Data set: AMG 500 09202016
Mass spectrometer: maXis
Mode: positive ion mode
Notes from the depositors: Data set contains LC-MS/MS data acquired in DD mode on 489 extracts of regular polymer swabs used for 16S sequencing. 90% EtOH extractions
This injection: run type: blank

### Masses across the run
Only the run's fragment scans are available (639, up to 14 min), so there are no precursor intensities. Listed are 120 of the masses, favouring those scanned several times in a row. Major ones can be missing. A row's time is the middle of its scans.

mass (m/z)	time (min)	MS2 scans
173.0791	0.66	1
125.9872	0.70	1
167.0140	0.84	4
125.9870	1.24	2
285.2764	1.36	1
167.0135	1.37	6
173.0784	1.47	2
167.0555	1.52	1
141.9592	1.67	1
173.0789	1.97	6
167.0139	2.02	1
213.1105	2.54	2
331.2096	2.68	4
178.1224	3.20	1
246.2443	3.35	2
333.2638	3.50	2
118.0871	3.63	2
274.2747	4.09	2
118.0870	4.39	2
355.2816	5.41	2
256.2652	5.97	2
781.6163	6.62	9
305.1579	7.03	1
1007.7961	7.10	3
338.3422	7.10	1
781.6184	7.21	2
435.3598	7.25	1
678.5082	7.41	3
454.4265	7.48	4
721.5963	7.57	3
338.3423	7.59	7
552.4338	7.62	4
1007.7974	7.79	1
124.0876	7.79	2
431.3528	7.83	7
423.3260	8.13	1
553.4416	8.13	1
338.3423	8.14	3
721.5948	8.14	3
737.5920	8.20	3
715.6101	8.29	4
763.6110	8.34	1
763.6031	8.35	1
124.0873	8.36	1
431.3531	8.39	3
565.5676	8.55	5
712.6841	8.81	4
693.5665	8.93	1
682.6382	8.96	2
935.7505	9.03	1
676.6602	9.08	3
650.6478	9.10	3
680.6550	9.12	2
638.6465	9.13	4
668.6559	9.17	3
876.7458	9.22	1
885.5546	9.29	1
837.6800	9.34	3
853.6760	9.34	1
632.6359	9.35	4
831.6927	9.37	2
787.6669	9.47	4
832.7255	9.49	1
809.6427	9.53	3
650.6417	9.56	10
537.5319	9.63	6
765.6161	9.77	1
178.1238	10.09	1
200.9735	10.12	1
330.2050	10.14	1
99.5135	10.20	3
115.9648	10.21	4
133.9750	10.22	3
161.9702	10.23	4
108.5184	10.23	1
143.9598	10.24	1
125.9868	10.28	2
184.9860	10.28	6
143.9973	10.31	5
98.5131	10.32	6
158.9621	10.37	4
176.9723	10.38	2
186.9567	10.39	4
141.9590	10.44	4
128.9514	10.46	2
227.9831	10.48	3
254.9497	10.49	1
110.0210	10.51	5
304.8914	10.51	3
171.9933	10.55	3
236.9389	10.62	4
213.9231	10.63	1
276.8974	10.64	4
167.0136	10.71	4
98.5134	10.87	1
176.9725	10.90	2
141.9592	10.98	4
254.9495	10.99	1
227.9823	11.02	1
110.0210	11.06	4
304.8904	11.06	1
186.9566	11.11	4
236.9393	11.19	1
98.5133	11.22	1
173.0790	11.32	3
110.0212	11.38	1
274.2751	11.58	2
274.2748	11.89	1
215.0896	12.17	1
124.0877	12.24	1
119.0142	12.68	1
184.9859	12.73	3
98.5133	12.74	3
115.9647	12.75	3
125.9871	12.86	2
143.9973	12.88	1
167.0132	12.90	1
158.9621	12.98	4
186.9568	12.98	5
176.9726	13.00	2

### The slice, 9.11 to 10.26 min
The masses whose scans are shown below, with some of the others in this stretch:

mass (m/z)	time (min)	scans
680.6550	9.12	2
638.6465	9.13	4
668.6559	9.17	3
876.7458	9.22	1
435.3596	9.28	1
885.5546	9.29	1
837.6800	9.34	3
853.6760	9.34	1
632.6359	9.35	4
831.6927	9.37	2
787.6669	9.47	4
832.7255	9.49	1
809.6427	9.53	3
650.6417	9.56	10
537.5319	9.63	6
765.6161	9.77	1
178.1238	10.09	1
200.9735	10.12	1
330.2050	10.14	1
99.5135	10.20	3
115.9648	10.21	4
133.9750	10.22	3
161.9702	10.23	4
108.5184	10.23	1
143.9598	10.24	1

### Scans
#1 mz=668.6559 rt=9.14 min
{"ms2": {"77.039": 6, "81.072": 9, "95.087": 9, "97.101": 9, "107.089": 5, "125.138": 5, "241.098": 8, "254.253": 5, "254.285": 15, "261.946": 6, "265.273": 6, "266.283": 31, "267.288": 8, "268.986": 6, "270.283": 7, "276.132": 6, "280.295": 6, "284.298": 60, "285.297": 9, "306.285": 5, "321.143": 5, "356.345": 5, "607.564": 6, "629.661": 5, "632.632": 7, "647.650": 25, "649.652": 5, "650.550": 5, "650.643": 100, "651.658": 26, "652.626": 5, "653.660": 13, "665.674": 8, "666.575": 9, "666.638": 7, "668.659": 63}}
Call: Precursor loses H2O to 650.643.

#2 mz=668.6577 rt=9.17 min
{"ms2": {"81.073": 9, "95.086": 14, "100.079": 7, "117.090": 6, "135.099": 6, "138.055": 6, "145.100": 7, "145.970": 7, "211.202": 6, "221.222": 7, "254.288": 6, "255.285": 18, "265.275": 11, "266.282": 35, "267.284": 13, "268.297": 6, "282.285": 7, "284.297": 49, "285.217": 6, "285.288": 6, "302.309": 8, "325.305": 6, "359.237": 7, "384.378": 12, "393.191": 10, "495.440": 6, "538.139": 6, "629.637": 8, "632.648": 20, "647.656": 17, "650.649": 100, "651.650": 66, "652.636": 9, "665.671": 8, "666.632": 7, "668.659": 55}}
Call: Composition C42H86NO4+; not identified further.

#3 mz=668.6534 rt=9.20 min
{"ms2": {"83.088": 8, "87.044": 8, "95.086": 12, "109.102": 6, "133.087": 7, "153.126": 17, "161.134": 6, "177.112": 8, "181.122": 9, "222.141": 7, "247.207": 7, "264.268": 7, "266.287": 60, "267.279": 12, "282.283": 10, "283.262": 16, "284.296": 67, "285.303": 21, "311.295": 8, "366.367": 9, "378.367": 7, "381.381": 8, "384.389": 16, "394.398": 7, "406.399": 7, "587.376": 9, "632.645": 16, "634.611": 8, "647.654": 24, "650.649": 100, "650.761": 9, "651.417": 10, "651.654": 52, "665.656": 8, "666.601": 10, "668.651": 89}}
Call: Composition C42H86NO4+; not identified further.

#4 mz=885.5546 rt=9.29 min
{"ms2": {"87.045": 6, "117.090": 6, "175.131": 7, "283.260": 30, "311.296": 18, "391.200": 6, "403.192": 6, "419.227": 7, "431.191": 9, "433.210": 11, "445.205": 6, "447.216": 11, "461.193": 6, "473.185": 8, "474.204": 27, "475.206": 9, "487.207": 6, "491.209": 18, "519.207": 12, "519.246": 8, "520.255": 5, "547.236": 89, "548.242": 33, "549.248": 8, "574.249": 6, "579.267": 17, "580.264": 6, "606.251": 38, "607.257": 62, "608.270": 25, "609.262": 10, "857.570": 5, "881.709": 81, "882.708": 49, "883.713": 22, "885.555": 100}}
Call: Ion formula probably C55H73N4O6+. Likely class: Tetrapyrroles and derivatives.
Fragment ions: 885.555 = precursor; 607.257 = C35H35N4O6+; 549.248 = C33H33N4O4+; 547.236 = C33H31N4O4+; 519.246 = C30H35N2O6+; 491.209 = C30H27N4O3+; 473.185 = C31H25N2O3+; 431.191 = C21H27N4O6+; 419.227 = C21H31N4O5+; 391.200 = C24H27N2O3+; 311.296 = C20H39O2+; 117.090 = C6H13O2+; 87.045 = C4H7O2+
Candidates for C55H72N4O6 [M+H]+, with the chance of each: Pheophytin-b, C=Cc1c(C)c2cc3nc(c4c5[nH]c(cc6nc(cc1[nH]2)C(C=O)=C6CC)c(C)c5C(=O)C4C(=O)OC)C(CCC(=O)OCC=C(C)CCCC(C)CCCC(C)CCCC(C)C)C3C, p=0.31; C=CC1=C(C)c2cc3[nH]c(c4c5nc(cc6[nH]c(cc1n2)c(C=O)c6CC)C(C)=C5C(=O)C4C(=O)OC)C(CCC(=O)OCC=C(C)CCCC(C)CCCC(C)CCCC(C)C)C3C, p=0.05; C=CC1=C(C)C2=NC1=CC1=NC(=C(CC)C1=CO)C=c1[nH]c3c(c1C)C(=O)C(C(=O)OC)C=3C1=NC(=C2)C(C)C1CCC(=O)OCC=C(C)CCCC(C)CCCC(C)CCCC(C)C, p=0.03; other, p=0.61

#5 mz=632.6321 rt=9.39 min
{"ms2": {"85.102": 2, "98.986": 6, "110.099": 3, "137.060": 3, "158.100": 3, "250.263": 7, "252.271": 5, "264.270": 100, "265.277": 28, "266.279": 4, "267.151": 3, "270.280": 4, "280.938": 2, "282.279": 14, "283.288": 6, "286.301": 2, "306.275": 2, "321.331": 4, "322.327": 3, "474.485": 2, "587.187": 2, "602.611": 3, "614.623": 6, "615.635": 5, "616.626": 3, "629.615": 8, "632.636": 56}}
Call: Formula only (level 4): ion C42H82NO2+; adduct uncertain.
Fragment ions: 632.636 = precursor; 614.623 = C42H80NO+ loss of H2O; 282.279 = C18H36NO+

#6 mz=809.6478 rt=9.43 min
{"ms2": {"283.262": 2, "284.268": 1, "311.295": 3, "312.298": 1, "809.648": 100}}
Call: [M+Na]+ of C46H90O9; a weak lead is CCCCCCCCCCCCCCCCCC(=O)OCCOCCOCCOCCOCCOCCOC(=O)CCCCCCCCCCCCCCC or something close to it. This ion alone may not settle the call.
Fragment ions: 809.648 = precursor; 311.295 = C20H39O2+; 283.262 = C18H35O2+

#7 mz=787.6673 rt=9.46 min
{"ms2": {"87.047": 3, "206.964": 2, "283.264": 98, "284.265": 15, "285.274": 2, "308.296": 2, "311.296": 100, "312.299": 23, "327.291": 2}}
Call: Appears at about the same time as scan 6, and the two masses fit one molecule, C46H90O9, as [M+Na]+ there and [M+H]+ here. [M+H]+ of C46H90O9; a weak lead is CCCCCCCCCCCCCCCCCC(=O)OCCOCCOCCOCCOCCOCCOC(=O)CCCCCCCCCCCCCCC or something close to it.
Fragment ions: 311.296 = C20H39O2+; 283.264 = C18H35O2+

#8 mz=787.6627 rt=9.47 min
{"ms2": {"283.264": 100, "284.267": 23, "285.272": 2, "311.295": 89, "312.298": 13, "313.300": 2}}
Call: Appears at about the same time as scan 6, and together they fit one molecule, C46H90O9, as [M+Na]+ there and [M+H]+ here. [M+H]+ of C46H90O9; a weak lead is CCCCCCCCCCCCCCCCCC(=O)OCCOCCOCCOCCOCCOCCOC(=O)CCCCCCCCCCCCCCC or something close to it.
Fragment ions: 311.295 = C20H39O2+; 283.264 = C18H35O2+

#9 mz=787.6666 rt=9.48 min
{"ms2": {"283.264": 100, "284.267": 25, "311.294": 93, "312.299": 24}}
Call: Elutes with scan 6, and together they fit one molecule, C46H90O9, as [M+Na]+ there and [M+H]+ here. [M+H]+ of C46H90O9; a weak lead is CCCCCCCCCCCCCCCCCC(=O)OCCOCCOCCOCCOCCOCCOC(=O)CCCCCCCCCCCCCCC or something close to it.
Fragment ions: 311.294 = C20H39O2+; 283.264 = C18H35O2+

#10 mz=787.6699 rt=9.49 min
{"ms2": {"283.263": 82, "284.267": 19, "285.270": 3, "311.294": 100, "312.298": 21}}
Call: Appears at about the same time as scan 6, and together they fit one molecule, C46H90O9, as [M+Na]+ there and [M+H]+ here. [M+H]+ of C46H90O9; a weak lead is CCCCCCCCCCCCCCCCCC(=O)OCCOCCOCCOCCOCCOCCOC(=O)CCCCCCCCCCCCCCC or something close to it.
Fragment ions: 311.294 = C20H39O2+; 283.263 = C18H35O2+

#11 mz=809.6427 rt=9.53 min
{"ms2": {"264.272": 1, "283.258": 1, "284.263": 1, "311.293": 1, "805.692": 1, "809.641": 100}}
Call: Ion formula probably C46H90NaO9+. This ion alone may not settle the call.

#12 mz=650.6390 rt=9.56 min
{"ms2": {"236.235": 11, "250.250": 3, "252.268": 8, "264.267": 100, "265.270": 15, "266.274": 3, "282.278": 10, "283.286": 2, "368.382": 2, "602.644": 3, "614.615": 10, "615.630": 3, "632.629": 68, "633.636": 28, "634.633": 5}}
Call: Likely formula C42H83NO3 ([M+H]+, ion C42H84NO3+).
Fragment ions: 632.629 = C42H82NO2+ loss of H2O; 282.278 = C18H36NO+; 264.267 = C18H34N+; 252.268 = C17H34N+

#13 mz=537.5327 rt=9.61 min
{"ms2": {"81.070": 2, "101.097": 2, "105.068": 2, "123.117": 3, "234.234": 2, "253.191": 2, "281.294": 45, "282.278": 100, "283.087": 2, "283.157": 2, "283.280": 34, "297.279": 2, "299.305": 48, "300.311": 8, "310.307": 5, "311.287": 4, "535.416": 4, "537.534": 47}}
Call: [M+H]+ of C34H68N2O2; a weak lead is N-[2-(hexadecanoylamino)ethyl]hexadecanamide, CCCCCCCCCCCCCCCC(=O)NCCNC(=O)CCCCCCCCCCCCCCC or something close to it. Likely class: Fatty Acyls.
Fragment ions: 537.534 = precursor; 299.305 = C18H39N2O+; 282.278 = C18H36NO+; 281.294 = C18H37N2+

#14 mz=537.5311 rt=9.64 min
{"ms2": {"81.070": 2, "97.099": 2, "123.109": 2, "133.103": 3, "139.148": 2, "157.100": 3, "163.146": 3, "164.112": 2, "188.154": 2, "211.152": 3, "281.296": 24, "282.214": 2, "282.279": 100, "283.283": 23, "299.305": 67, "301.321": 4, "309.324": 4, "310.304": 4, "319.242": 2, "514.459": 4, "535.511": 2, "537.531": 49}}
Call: [M+H]+ of C34H68N2O2; a weak lead is N-[2-(hexadecanoylamino)ethyl]hexadecanamide, CCCCCCCCCCCCCCCC(=O)NCCNC(=O)CCCCCCCCCCCCCCC or something close to it. Likely class: Fatty Acyls.
Fragment ions: 537.531 = precursor; 299.305 = C18H39N2O+; 282.279 = C18H36NO+; 281.296 = C18H37N2+

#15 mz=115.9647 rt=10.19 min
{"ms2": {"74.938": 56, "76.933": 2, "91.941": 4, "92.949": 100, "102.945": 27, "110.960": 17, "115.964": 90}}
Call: Reads as inorganic or metal-containing ion.

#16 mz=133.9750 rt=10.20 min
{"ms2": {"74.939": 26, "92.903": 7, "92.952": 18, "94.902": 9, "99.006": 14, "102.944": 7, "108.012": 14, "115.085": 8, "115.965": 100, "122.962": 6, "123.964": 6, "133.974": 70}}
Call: Reads as inorganic or metal-containing ion.

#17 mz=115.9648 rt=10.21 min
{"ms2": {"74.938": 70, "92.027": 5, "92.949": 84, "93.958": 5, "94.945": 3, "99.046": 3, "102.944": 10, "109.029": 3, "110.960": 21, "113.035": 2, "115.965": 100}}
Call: Reads as inorganic or metal-containing ion.

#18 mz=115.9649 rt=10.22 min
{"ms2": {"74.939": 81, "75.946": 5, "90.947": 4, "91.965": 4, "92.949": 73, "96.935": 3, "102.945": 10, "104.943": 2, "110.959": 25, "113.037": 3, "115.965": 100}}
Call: Reads as inorganic or metal-containing ion.

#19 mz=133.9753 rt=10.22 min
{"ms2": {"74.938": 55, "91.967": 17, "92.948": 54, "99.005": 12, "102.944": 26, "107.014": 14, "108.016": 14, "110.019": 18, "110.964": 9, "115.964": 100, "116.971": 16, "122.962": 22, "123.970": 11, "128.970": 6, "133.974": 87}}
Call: Reads as inorganic or metal-containing ion.

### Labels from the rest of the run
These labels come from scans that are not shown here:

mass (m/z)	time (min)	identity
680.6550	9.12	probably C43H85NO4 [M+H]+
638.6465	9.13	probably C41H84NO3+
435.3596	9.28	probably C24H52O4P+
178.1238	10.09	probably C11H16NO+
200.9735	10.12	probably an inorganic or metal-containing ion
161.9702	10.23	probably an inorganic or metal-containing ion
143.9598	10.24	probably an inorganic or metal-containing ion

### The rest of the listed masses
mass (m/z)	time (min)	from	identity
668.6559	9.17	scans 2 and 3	probably C42H86NO4+
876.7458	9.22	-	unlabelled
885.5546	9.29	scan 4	tentatively C55H73N4O6+
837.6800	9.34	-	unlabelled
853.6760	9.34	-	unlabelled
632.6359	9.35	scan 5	C42H82NO2+
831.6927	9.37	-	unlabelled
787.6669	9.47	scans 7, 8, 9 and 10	tentatively CCCCCCCCCCCCCCCCCC(=O)OCCOCCOCCOCCOCCOCCOC(=O)CCCCCCCCCCCCCCC or an isomer, C46H90O9 [M+H]+, usually a lab contaminant
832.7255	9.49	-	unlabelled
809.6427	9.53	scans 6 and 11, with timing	probably [M+Na]+ of the molecule that gives 787.6669 (C46H90O9), usually a lab contaminant
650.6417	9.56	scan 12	probably C42H83NO3 [M+H]+
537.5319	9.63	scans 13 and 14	tentatively N-[2-(hexadecanoylamino)ethyl]hexadecanamide or an isomer, C34H68N2O2 [M+H]+, usually a lab contaminant
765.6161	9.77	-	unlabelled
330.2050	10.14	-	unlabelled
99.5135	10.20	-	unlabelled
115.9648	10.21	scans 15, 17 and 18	probably an inorganic or metal-containing ion
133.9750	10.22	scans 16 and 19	probably an inorganic or metal-containing ion
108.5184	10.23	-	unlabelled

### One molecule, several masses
- At 9.47 min, 2 masses probably come from one molecule, tentatively CCCCCCCCCCCCCCCCCC(=O)OCCOCCOCCOCCOCCOCCOC(=O)CCCCCCCCCCCCCCC or an isomer (C46H90O9), usually a lab contaminant: 787.6669 [M+H]+ and 809.6427 [M+Na]+.